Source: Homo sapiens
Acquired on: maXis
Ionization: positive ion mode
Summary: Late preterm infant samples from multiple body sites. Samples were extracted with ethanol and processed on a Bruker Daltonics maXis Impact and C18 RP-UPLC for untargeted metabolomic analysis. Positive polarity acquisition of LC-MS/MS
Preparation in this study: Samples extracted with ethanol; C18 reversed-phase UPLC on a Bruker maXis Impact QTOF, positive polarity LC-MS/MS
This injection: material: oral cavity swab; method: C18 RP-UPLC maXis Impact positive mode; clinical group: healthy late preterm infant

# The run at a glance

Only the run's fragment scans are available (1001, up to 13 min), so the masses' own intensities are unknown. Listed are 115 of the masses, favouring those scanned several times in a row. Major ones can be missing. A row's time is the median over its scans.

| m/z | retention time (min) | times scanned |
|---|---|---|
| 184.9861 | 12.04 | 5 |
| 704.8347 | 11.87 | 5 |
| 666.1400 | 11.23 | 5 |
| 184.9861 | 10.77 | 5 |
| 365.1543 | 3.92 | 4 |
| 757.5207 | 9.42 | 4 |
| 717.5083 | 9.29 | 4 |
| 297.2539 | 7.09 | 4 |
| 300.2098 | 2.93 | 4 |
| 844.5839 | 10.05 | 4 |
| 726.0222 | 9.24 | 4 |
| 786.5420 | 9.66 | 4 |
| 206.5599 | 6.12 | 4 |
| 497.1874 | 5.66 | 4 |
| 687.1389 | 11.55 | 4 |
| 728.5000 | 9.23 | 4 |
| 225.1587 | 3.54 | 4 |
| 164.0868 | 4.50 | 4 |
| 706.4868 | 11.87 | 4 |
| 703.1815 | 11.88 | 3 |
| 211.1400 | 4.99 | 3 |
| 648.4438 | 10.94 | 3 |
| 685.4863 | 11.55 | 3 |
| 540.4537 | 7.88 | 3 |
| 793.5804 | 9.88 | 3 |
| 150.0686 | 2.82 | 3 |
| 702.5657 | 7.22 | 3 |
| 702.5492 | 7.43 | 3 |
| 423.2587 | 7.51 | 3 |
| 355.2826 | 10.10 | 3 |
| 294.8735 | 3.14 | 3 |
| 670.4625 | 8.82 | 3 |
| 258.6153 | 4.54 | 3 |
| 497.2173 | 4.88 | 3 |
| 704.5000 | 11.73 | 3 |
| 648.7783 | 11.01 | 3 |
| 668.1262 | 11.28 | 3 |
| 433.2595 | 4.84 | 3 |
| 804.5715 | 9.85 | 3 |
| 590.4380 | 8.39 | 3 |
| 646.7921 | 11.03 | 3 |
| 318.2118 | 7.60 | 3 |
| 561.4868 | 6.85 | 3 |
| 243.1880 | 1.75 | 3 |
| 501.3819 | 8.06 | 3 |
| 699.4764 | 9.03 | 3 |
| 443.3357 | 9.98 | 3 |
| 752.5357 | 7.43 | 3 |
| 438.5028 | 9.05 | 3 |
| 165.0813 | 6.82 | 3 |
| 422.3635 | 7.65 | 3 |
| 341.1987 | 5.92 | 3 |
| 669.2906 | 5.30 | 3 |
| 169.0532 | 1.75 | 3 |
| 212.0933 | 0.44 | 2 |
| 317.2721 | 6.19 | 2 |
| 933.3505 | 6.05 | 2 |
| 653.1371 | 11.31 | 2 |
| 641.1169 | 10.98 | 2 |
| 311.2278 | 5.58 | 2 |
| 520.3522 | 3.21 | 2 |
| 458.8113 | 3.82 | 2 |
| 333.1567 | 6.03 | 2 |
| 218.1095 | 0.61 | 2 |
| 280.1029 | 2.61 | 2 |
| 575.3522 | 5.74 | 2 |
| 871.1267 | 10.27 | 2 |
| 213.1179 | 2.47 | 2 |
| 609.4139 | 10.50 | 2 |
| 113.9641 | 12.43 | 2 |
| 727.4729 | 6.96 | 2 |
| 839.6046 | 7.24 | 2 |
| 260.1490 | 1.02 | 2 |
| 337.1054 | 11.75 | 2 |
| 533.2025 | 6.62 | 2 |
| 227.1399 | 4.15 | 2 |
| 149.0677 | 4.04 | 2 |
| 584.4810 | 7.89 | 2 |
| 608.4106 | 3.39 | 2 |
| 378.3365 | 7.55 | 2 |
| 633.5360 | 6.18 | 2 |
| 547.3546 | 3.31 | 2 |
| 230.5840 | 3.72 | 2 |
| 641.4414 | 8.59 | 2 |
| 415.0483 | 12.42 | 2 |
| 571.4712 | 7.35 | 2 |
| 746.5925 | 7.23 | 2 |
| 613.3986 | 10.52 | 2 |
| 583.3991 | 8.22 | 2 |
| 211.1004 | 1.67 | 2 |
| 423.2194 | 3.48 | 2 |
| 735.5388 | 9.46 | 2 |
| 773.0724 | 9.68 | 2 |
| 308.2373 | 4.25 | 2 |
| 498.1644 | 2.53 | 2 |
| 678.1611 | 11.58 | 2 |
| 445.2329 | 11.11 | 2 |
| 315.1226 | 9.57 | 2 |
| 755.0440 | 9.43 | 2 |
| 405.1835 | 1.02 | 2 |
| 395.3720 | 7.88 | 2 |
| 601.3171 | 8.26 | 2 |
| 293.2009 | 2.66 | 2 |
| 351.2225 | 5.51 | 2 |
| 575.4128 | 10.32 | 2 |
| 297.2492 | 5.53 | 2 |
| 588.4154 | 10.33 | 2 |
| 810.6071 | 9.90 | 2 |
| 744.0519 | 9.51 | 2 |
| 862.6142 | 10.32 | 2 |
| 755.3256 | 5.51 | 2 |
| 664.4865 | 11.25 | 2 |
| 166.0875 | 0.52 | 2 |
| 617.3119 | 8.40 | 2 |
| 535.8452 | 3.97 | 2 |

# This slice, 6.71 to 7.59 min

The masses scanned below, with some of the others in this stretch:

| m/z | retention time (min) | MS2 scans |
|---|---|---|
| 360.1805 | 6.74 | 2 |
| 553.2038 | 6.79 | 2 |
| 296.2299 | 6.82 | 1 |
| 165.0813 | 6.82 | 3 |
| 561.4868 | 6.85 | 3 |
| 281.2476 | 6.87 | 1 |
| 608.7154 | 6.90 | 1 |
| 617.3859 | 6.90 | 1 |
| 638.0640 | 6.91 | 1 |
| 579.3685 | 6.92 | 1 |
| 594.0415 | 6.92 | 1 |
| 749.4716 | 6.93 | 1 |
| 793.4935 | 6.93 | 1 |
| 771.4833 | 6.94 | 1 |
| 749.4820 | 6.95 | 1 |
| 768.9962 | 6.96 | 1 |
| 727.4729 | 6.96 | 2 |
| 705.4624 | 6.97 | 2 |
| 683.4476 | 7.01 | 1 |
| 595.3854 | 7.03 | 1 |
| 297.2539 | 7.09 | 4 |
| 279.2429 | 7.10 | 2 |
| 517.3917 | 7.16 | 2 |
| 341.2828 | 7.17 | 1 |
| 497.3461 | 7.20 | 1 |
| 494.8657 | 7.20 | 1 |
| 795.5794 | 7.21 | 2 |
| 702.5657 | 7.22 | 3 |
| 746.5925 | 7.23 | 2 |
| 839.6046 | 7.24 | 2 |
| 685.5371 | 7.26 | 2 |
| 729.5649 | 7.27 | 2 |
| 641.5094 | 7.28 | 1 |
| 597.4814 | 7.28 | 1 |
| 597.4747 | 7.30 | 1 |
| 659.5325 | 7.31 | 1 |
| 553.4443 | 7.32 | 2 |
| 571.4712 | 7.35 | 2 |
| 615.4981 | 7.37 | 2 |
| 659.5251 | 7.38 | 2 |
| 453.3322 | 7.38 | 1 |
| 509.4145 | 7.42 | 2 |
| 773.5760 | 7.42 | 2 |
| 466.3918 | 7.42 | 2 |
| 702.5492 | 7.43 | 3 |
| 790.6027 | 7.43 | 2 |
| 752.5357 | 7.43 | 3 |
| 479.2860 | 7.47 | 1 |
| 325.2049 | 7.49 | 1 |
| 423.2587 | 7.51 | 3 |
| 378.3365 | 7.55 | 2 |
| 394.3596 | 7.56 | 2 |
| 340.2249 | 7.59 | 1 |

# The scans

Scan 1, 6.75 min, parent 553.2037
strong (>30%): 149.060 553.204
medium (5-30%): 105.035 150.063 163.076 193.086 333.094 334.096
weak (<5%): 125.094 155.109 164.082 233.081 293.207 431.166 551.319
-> Ion C28H34NaO10+, likely [M+Na]+ of C28H34O10; structure open. Estimated probability 0.74.
Peaks: 105.035 C7H5O+; 149.060 C9H9O2+; 163.076 C10H11O2+; 553.204 precursor

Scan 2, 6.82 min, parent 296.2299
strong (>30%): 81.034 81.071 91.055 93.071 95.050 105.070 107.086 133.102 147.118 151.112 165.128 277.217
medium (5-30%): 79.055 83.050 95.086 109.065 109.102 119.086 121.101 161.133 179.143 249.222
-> A weak lead: FA 18:3;O, C18H30O3, [M+H]+. The selected precursor is its M+1 isotope peak. Estimated probability 0.66.

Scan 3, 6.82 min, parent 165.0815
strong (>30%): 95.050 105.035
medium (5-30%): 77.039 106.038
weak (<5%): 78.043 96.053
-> Tentative composition C10H11O2+. The selected precursor is its M+2 isotope peak. Estimated probability 0.58.

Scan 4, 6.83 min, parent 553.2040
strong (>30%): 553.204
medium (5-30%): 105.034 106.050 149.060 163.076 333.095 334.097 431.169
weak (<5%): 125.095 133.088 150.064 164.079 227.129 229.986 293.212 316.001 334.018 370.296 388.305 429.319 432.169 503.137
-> Tentative composition C28H34NaO10+. A better scan would help confirm this. Estimated probability 0.73.
Chance of each structure for C28H34O10 [M+Na]+: bis[2-(2-benzoyloxyethoxy)ethyl] hexanedioate, O=C(CCCCC(=O)OCCOCCOC(=O)c1ccccc1)OCCOCCOC(=O)c1ccccc1 (0.26); other (0.74)
Peaks: 105.034 C7H5O+; 133.088 C6H13O3+; 149.060 C9H9O2+; 163.076 C10H11O2+; 227.129 C12H19O4+; 553.204 precursor

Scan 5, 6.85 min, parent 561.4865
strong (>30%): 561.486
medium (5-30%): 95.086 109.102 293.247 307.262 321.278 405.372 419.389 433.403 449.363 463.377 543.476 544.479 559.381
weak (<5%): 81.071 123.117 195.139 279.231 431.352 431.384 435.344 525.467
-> Ion formula C36H65O4+; adduct and structure open. A better scan would help confirm this. Estimated probability 0.92.
Peaks: 81.071 C6H9+; 95.086 C7H11+; 109.102 C8H13+; 123.117 C9H15+; 195.139 C12H19O2+; 279.231 C18H31O2+; 293.247 C19H33O2+; 307.262 C20H35O2+; 321.278 C21H37O2+; 405.372 C27H49O2+; 419.389 C28H51O2+; 431.352 C28H47O3+; 431.384 C29H51O2+; 433.403 C29H53O2+; 435.344 C27H47O4+; 449.363 C28H49O4+; 463.377 C29H51O4+ (loss of C7H14); 525.467 C36H61O2+ (loss of 2 H2O); 543.476 C36H63O3+ (loss of H2O); 561.486 precursor

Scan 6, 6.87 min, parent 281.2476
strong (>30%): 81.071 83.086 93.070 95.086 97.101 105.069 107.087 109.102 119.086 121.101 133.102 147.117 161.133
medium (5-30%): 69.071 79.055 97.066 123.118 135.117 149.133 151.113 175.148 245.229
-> Ion formula C18H33O2+; adduct and structure open. Estimated probability 1.00. Class: Fatty Acyls.
Peaks: 69.071 C5H9+; 79.055 C6H7+; 81.071 C6H9+; 83.086 C6H11+; 93.070 C7H9+; 95.086 C7H11+; 97.066 C6H9O+; 97.101 C7H13+; 105.069 C8H9+; 107.087 C8H11+; 109.102 C8H13+; 119.086 C9H11+; 121.101 C9H13+; 123.118 C9H15+; 133.102 C10H13+; 135.117 C10H15+; 147.117 C11H15+; 149.133 C11H17+; 151.113 C10H15O+; 245.229 C18H29+ (loss of 2 H2O)

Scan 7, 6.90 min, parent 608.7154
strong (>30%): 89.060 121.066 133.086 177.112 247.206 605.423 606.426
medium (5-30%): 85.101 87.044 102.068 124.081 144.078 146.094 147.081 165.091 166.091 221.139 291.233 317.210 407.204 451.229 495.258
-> Small ions: 89.060 C4H9O2+, 87.044 C4H7O2+, 85.101 C6H13+. Possible markers: 89.060 (polyethylene glycol unit).

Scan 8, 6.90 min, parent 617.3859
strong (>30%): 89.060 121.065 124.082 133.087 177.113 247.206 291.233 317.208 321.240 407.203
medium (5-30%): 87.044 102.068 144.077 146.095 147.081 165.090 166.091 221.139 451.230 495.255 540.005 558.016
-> Small ions: 89.060 C4H9O2+, 87.044 C4H7O2+. Possible markers: 89.060 (polyethylene glycol unit).

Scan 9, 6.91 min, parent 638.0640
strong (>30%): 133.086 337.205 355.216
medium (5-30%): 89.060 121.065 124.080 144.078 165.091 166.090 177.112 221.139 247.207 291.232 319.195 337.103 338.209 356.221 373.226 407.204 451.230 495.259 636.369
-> Small ions: 89.060 C4H9O2+. Possible markers: 89.060 (polyethylene glycol unit).

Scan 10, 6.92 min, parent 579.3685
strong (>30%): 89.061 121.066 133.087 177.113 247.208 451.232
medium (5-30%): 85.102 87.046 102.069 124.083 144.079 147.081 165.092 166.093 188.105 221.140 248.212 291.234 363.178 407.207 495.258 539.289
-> Small ions: 89.061 C4H9O2+, 87.046 C4H7O2+, 85.102 C6H13+. Possible markers: 89.061 (polyethylene glycol unit).

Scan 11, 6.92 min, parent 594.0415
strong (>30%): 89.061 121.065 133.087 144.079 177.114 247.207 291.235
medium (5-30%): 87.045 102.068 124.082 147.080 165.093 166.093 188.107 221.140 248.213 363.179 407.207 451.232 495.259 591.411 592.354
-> Small ions: 89.061 C4H9O2+, 87.045 C4H7O2+. Possible markers: 89.061 (polyethylene glycol unit).

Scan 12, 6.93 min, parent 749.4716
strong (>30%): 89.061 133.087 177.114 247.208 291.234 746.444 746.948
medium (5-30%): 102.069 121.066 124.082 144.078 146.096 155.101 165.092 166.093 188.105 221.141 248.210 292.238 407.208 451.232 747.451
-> Small ions: 89.061 C4H9O2+. Possible markers: 89.061 (polyethylene glycol unit).

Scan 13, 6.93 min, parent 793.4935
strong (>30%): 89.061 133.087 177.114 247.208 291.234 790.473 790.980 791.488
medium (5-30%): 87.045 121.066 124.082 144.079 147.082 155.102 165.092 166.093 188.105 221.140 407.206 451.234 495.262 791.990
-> Small ions: 89.061 C4H9O2+, 87.045 C4H7O2+. Possible markers: 89.061 (polyethylene glycol unit).

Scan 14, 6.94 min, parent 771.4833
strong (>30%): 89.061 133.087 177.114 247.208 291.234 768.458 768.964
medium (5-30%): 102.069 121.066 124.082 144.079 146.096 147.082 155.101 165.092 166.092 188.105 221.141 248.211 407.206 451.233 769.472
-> Small ions: 89.061 C4H9O2+. Possible markers: 89.061 (polyethylene glycol unit).

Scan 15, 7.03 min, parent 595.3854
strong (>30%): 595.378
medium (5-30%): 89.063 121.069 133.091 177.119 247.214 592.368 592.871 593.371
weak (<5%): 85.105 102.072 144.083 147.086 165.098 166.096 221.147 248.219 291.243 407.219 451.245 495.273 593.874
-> Tentative composition C31H56NaO9+. A better scan would help confirm this.

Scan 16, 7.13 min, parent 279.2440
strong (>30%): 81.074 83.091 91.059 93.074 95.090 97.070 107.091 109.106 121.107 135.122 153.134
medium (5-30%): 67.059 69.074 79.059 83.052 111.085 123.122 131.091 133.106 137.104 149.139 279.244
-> No confident match or formula.

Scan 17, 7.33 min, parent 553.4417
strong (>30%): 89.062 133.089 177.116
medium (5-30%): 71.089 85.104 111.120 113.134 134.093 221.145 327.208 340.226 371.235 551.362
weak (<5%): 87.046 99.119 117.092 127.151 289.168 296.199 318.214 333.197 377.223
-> Ion formula C28H61N2O8+; adduct and structure open. This ion alone may not settle the call. Estimated probability 0.92.
Peaks: 113.134 C8H17+

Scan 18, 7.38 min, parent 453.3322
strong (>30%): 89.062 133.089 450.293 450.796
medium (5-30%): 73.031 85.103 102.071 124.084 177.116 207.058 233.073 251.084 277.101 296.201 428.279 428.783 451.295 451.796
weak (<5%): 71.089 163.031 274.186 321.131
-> Small ions: 89.062 C4H9O2+, 85.103 C6H13+. Possible markers: 89.062 (polyethylene glycol unit).

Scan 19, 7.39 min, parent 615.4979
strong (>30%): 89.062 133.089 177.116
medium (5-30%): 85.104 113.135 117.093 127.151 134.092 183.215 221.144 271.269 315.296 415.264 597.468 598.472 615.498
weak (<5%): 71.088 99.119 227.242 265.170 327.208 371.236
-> Tentative composition C37H68NaO5+. This spectrum alone may not be enough to confirm it. Much of the strong signal is not assigned to this ion.

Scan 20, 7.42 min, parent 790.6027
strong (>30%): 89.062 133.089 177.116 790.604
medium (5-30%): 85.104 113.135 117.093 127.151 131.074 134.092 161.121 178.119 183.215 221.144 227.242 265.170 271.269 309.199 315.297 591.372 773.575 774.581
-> Neutral losses: NH3 to 773.575. Small ions: 113.135 C8H17+.

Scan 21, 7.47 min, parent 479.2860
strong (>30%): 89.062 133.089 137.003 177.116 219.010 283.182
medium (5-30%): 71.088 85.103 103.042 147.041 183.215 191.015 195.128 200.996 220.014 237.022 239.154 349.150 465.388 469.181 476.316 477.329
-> Small ions: 85.103 C6H13+.

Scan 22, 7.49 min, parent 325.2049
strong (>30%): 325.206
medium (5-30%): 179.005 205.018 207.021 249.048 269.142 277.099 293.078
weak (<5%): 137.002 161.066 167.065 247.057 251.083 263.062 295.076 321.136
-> Probably not a sample metabolite as such: calcium adduct ion, CaC17H33O3+. Estimated probability 0.69.

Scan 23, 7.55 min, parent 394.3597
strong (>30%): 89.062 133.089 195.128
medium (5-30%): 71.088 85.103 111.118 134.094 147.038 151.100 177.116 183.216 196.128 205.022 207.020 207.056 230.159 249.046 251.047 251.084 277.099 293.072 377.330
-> Small ions: 111.118 C8H15+, 89.062 C4H9O2+, 85.103 C6H13+. Possible markers: 89.062 (polyethylene glycol unit).

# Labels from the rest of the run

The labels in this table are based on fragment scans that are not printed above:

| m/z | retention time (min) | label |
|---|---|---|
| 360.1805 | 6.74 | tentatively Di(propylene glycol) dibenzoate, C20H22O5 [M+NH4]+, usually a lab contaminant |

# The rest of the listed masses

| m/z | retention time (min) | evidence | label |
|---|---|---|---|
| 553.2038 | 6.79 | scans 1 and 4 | probably C28H34O10 [M+Na]+ |
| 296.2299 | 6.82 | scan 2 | perhaps an isotope peak of C18H31O3+ |
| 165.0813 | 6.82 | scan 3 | perhaps an isotope peak of C10H11O2+ |
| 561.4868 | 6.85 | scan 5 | probably C36H65O4+ |
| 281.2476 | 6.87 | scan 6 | C18H33O2+ |
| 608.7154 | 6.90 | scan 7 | unknown |
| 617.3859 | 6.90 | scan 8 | unknown |
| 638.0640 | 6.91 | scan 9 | unknown |
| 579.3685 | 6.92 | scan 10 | unknown |
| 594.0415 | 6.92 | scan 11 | unknown |
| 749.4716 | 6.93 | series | likely an ethoxylated polymer, in a series with steps of C2H4O |
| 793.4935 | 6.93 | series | likely an ethoxylated polymer, in a series with steps of C2H4O |
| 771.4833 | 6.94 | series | likely an ethoxylated polymer, in a series with steps of C2H4O |
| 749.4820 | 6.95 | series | likely an ethoxylated polymer, in a series with steps of C2H4O |
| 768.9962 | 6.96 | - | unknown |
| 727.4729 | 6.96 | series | likely an ethoxylated polymer, in a series with steps of C2H4O |
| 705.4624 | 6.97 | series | likely an ethoxylated polymer, in a series with steps of C2H4O |
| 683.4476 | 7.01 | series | likely an ethoxylated polymer, in a series with steps of C2H4O |
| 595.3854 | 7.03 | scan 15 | tentatively C31H56NaO9+ |
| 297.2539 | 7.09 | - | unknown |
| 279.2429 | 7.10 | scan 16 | unknown |
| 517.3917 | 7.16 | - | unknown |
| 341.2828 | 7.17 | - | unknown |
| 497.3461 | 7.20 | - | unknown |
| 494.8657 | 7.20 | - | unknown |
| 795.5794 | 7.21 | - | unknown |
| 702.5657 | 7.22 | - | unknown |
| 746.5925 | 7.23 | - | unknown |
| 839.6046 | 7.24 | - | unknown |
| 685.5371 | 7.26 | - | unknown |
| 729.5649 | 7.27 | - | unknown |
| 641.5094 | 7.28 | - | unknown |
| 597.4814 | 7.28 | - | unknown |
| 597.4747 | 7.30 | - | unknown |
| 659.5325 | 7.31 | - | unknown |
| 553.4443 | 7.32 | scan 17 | probably C28H61N2O8+ |
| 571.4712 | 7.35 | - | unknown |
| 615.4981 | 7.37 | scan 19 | tentatively C37H68NaO5+ (the spectrum may be mixed) |
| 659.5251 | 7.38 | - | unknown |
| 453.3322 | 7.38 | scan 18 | unknown |
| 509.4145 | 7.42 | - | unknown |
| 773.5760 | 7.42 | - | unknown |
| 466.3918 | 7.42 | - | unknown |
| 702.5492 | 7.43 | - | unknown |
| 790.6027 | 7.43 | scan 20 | unknown |
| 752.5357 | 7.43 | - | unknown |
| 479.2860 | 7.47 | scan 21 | unknown |
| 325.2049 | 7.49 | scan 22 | probably a calcium adduct ion |
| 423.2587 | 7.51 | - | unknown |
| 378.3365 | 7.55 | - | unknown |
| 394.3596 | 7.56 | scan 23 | unknown |
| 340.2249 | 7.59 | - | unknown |